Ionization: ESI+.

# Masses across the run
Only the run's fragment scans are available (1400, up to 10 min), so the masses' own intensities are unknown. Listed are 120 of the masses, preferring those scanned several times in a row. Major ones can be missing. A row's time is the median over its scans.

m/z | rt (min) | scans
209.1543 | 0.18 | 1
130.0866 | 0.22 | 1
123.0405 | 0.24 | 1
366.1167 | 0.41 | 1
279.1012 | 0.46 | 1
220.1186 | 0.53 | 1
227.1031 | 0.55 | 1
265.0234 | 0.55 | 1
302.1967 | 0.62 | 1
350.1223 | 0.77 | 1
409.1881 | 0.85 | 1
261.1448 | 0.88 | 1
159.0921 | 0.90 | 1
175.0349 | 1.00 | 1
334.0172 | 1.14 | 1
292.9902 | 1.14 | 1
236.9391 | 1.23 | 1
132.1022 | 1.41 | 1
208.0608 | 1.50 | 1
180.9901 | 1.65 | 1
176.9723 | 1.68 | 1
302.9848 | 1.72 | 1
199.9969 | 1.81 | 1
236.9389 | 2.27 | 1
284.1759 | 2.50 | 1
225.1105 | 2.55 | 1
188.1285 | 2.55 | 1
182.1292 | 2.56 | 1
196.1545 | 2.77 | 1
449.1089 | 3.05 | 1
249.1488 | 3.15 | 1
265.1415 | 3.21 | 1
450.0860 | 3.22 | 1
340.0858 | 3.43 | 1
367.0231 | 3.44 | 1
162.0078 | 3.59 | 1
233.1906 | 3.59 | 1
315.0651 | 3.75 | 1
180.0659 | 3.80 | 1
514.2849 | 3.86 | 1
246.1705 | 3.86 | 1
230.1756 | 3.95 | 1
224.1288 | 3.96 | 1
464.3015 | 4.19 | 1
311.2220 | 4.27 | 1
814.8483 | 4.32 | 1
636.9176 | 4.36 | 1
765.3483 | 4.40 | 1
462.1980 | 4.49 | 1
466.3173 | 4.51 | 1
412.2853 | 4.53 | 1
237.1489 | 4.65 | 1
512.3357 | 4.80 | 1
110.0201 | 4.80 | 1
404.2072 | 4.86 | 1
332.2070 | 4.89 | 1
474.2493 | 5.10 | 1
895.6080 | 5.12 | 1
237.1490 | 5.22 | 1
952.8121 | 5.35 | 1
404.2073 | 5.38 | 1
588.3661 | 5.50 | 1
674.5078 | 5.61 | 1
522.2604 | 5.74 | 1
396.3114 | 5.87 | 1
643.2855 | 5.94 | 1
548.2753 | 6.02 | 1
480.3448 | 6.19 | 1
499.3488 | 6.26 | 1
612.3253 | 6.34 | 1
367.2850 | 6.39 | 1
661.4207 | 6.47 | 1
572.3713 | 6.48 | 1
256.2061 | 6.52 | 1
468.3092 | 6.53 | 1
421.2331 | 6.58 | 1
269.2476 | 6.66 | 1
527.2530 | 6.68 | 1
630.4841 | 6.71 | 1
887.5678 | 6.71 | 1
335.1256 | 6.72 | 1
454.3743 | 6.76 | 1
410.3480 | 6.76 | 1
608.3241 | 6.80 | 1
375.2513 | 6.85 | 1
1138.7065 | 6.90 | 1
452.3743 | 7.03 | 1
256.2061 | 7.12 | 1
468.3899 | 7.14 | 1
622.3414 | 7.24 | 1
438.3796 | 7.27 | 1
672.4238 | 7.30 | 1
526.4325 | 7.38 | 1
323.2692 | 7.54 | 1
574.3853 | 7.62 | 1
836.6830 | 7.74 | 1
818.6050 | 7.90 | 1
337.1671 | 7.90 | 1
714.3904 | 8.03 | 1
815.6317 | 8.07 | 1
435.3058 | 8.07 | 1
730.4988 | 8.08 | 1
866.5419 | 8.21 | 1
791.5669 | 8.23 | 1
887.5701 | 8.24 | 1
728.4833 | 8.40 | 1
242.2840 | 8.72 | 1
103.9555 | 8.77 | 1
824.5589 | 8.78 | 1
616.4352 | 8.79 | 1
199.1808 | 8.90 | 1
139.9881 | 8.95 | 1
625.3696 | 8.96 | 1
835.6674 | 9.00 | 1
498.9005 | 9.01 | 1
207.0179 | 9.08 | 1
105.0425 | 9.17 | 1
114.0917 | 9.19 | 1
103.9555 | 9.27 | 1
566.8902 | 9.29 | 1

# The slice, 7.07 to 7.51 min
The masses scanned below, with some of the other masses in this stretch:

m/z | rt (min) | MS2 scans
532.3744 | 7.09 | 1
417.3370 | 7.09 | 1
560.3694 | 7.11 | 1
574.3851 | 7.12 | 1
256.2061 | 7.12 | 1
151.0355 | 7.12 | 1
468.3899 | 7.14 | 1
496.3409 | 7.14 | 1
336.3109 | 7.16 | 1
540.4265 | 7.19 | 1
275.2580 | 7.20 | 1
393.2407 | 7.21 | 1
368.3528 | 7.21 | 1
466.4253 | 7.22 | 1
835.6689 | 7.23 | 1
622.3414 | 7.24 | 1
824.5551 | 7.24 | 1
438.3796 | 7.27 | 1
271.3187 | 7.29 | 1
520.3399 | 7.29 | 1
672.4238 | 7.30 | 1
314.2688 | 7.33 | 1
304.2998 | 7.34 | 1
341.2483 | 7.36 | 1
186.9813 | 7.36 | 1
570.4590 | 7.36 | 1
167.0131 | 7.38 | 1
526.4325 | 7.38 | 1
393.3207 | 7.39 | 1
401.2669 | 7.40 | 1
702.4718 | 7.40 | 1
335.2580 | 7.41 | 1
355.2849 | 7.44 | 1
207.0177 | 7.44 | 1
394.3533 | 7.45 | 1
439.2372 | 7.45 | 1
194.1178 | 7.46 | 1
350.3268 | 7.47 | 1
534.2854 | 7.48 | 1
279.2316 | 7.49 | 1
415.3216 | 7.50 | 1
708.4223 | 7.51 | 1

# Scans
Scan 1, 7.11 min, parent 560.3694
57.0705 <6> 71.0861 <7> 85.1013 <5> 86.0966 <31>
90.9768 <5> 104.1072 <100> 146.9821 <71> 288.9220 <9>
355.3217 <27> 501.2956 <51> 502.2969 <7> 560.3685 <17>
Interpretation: The ion is C27H56NNaO7P+. Class: Glycerophospholipids.
Peaks: 57.0705: C4H9+; 71.0861: C5H11+; 85.1013: C6H13+; 86.0966: C5H12N+; 104.1072: C5H14NO+; 146.9821: C2H5NaO4P+; 355.3217: C22H43O3+; 501.2956: C24H47NaO7P+; 560.3685: C27H56NNaO7P+ (precursor)

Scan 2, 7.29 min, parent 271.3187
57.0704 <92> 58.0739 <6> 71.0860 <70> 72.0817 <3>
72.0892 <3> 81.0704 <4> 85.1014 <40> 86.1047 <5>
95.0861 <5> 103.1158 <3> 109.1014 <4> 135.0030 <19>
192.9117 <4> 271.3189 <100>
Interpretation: Best ion formula, uncertain: C18H40N+. Class: Organonitrogen compounds. The selected precursor is its M+1 isotope peak.

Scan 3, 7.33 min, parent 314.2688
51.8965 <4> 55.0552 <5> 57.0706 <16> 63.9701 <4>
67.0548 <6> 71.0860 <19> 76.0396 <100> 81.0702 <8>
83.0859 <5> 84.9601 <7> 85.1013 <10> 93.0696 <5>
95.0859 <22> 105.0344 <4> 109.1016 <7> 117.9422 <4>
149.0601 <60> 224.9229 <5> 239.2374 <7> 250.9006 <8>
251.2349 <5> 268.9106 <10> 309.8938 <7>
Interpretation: C18H35NO3, [M+H]+: N-palmitoylglycine or an isomer (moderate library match). C(CC)CCCCCCCCCCCCC(=O)NCC(=O)O Chain isomers are possible. Belongs to Carboxylic acids and derivatives.
Peaks: 55.0552: C4H7+; 57.0706: C4H9+; 67.0548: C5H7+; 71.0860: C5H11+; 76.0396: C2H6NO2+; 81.0702: C6H9+; 83.0859: C6H11+; 85.1013: C6H13+; 93.0696: C7H9+; 95.0859: C7H11+; 109.1016: C8H13+

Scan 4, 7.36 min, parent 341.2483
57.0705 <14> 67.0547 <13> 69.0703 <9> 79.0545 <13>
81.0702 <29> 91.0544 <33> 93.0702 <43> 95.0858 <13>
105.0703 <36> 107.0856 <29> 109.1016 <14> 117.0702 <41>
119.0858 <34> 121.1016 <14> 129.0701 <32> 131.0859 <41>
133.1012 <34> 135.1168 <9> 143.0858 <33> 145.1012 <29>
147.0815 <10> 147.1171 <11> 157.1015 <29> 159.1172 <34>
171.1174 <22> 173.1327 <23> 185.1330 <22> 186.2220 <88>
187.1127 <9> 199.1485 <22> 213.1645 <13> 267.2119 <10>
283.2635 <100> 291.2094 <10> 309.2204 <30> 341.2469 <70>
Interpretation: The ion is C23H33O2+.
Peaks: 57.0705: C4H9+; 67.0547: C5H7+; 69.0703: C5H9+; 79.0545: C6H7+; 81.0702: C6H9+; 91.0544: C7H7+; 93.0702: C7H9+; 95.0858: C7H11+; 105.0703: C8H9+; 107.0856: C8H11+; 109.1016: C8H13+; 117.0702: C9H9+; 119.0858: C9H11+; 121.1016: C9H13+; 129.0701: C10H9+; 131.0859: C10H11+; 133.1012: C10H13+; 135.1168: C10H15+; 143.0858: C11H11+; 145.1012: C11H13+; 147.0815: C10H11O+; 147.1171: C11H15+; 157.1015: C12H13+; 159.1172: C12H15+; 171.1174: C13H15+; 173.1327: C13H17+; 185.1330: C14H17+; 187.1127: C13H15O+; 199.1485: C15H19+; 213.1645: C16H21+; 267.2119: C20H27+; 341.2469: C23H33O2+ (precursor)

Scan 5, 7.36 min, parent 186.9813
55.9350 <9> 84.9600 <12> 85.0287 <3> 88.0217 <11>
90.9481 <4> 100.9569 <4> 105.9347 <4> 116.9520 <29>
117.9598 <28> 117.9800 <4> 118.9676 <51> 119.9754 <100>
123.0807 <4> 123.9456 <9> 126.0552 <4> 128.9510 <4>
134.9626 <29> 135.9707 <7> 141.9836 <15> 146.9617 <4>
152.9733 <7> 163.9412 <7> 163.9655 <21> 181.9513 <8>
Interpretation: Reads as inorganic or metal-containing ion.

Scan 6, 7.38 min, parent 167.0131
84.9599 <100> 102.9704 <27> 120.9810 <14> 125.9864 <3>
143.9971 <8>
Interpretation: Reads as inorganic or metal-containing ion.

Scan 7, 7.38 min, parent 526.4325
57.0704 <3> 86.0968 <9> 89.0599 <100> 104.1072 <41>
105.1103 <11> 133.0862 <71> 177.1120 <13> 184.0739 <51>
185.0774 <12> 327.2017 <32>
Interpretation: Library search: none. Formula: undetermined. By mass alone: 133.0862 C6H13O3+, 104.1072 C5H14NO+, 89.0599 C4H9O2+, 86.0968 C5H12N+. Often a marker: 133.0862 (polyethylene glycol unit), 104.1072 (choline), 89.0599 (polyethylene glycol unit); isomers are possible.

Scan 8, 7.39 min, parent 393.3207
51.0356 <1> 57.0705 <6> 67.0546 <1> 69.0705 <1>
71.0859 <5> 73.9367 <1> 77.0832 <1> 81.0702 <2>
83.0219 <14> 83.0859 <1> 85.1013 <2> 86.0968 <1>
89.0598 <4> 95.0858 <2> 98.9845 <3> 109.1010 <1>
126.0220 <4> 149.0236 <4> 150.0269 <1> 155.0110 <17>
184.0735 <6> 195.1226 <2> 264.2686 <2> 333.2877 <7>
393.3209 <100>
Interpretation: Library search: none. Formula: undetermined. By mass alone: 109.1010 C8H13+, 95.0858 C7H11+, 89.0598 C4H9O2+, 86.0968 C5H12N+, 85.1013 C6H13+, 83.0859 C6H11+, 81.0702 C6H9+, 71.0859 C5H11+, 69.0705 C5H9+, 67.0546 C5H7+, 57.0705 C4H9+. Often a marker: 89.0598 (polyethylene glycol unit); isomers are possible.

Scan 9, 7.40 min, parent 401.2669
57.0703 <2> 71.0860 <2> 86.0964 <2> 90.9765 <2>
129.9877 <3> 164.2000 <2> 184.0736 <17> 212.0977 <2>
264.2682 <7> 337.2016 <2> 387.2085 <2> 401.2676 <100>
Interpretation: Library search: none. Formula: undetermined. By mass alone: 86.0964 C5H12N+, 71.0860 C5H11+, 57.0703 C4H9+.

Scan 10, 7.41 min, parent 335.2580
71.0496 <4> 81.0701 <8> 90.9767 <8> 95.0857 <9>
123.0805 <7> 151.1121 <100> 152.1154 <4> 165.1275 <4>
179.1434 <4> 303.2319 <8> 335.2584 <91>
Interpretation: Ion C21H35O3+, likely [M+H]+ of C21H34O3; structure open.
Peaks: 81.0701: C6H9+; 95.0857: C7H11+; 123.0805: C8H11O+; 151.1121: C10H15O+; 303.2319: C20H31O2+; 335.2584: C21H35O3+ (precursor)
Ranked candidates for C21H34O3 [M+H]+: CCCc1oc(C=CCCCCCCCCC(=O)OC)c(C)c1C (in silico), p=16%; COC(=O)CC(C)CCC1(C)C2=C(CCC1C)C(C)(C)C(=O)CC2, p=3%; something else, p=81%

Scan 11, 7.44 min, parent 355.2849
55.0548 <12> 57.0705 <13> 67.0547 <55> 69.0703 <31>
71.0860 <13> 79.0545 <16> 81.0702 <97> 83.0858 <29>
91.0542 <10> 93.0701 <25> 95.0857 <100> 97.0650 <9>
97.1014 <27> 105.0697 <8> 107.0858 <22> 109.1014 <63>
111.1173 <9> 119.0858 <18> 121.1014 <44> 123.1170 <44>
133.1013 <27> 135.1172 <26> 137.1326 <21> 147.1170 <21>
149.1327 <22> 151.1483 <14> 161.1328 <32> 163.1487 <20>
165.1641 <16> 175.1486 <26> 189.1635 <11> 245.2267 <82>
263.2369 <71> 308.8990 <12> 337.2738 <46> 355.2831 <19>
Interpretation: Ion C21H39O4+, likely [M+H]+ of C21H38O4; structure open.
Peaks: 55.0548: C4H7+; 57.0705: C4H9+; 67.0547: C5H7+; 69.0703: C5H9+; 71.0860: C5H11+; 79.0545: C6H7+; 81.0702: C6H9+; 83.0858: C6H11+; 91.0542: C7H7+; 93.0701: C7H9+; 95.0857: C7H11+; 97.0650: C6H9O+; 97.1014: C7H13+; 105.0697: C8H9+; 107.0858: C8H11+; 109.1014: C8H13+; 111.1173: C8H15+; 119.0858: C9H11+; 121.1014: C9H13+; 123.1170: C9H15+; 133.1013: C10H13+; 135.1172: C10H15+; 137.1326: C10H17+; 147.1170: C11H15+; 149.1327: C11H17+; 151.1483: C11H19+; 161.1328: C12H17+; 163.1487: C12H19+; 165.1641: C12H21+; 175.1486: C13H19+; 189.1635: C14H21+; 245.2267: C18H29+; 263.2369: C18H31O+; 337.2738: C21H37O3+; 355.2831: C21H39O4+ (precursor)

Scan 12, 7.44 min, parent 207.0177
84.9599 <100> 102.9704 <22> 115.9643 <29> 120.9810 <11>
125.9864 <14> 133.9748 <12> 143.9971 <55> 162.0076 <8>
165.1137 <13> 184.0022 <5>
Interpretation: Reads as inorganic or metal-containing ion.

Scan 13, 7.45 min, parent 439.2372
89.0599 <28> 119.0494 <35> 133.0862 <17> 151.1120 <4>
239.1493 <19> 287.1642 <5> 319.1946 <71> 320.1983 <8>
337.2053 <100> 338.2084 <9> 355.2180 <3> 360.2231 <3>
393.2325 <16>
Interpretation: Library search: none. Formula: undetermined. Neutral losses: CH2O2 to 393.2325. By mass alone: 133.0862 C6H13O3+, 89.0599 C4H9O2+. Often a marker: 133.0862 (polyethylene glycol unit), 89.0599 (polyethylene glycol unit); isomers are possible.

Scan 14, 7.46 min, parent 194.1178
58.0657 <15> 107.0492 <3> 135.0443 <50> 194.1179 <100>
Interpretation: Tentatively (4-carboxyphenyl)methyl-trimethylazanium, C[N+](C)(C)Cc1ccc(C(=O)O)cc1 (C11H16NO2, [M]+).
Peaks: 58.0657: C3H8N+; 107.0492: C7H7O+; 135.0443: C8H7O2+; 194.1179: C11H16NO2+ (precursor)
Ranked candidates for C11H16NO2 [M]+: (4-carboxyphenyl)methyl-trimethylazanium, C[N+](C)(C)Cc1ccc(C(=O)O)cc1, p=58%; (3-carboxyphenyl)methyl-trimethylazanium, C[N+](C)(C)Cc1cccc(C(=O)O)c1, p=6%; something else, p=36%

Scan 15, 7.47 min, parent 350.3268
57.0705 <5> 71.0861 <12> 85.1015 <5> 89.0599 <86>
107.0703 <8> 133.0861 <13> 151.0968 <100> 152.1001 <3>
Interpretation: Tentatively 2-[2-(2-tridecoxyethoxy)ethoxy]ethanol, CCCCCCCCCCCCCOCCOCCOCCO or a related isomer (C19H40O4, [M+NH4]+). Class: Organooxygen compounds.
Peaks: 57.0705: C4H9+; 71.0861: C5H11+; 85.1015: C6H13+; 107.0703: C4H11O3+; 151.0968: C6H15O4+

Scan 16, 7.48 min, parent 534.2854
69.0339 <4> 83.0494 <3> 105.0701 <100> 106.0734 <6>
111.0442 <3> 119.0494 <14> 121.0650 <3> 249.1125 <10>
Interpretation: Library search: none. Candidate ion formulas, none certain: C32H40NO6+, score 0.76. Under C32H40NO6+: assigned ions: 249.1125 C14H17O4+, 119.0494 C8H7O+, 105.0701 C8H9+.

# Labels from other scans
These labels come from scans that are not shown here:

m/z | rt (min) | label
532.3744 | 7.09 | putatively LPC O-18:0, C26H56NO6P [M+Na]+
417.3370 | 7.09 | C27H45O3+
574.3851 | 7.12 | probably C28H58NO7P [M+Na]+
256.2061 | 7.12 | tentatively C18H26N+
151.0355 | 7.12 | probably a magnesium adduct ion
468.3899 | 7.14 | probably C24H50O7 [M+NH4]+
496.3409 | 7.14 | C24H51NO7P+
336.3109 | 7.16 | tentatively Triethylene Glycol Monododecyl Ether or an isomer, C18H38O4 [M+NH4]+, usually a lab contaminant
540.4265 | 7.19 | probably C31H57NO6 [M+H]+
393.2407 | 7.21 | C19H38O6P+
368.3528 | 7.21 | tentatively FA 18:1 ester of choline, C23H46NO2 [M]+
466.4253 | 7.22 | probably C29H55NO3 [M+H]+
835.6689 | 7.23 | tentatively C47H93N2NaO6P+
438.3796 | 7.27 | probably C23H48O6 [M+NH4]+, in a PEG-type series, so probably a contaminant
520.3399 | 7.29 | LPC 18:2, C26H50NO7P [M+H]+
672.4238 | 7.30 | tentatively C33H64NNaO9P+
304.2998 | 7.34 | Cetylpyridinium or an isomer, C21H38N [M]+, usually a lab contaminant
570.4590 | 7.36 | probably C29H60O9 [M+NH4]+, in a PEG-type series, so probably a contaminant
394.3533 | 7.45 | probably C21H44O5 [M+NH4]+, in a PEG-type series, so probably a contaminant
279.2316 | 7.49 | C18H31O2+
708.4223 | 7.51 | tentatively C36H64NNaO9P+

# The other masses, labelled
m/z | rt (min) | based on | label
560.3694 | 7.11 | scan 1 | C27H56NNaO7P+
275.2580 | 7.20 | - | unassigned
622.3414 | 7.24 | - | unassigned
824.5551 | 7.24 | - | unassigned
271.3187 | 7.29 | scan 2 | perhaps an isotope peak of C18H40N+
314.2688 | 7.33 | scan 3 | tentatively N-palmitoylglycine or an isomer, C18H35NO3 [M+H]+
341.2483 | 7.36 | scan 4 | C23H33O2+
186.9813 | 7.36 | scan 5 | probably an inorganic or metal-containing ion
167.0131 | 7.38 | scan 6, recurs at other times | probably an inorganic or metal-containing ion (perhaps background, or a peak's tail)
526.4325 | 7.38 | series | probably a PEG-type polymer or detergent, one of a series with steps of C2H4O
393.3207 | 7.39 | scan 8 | unassigned
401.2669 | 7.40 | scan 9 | unassigned
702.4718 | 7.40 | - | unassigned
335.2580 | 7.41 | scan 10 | probably C21H34O3 [M+H]+
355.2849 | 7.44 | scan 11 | probably C21H38O4 [M+H]+
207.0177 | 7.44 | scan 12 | probably an inorganic or metal-containing ion
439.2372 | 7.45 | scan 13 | unassigned
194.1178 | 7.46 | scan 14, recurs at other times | tentatively (4-carboxyphenyl)methyl-trimethylazanium, C11H16NO2 [M]+, usually a lab contaminant (perhaps background, or a peak's tail)
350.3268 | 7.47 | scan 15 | tentatively 2-[2-(2-tridecoxyethoxy)ethoxy]ethanol or an isomer, C19H40O4 [M+NH4]+, usually a lab contaminant
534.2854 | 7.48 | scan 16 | unassigned
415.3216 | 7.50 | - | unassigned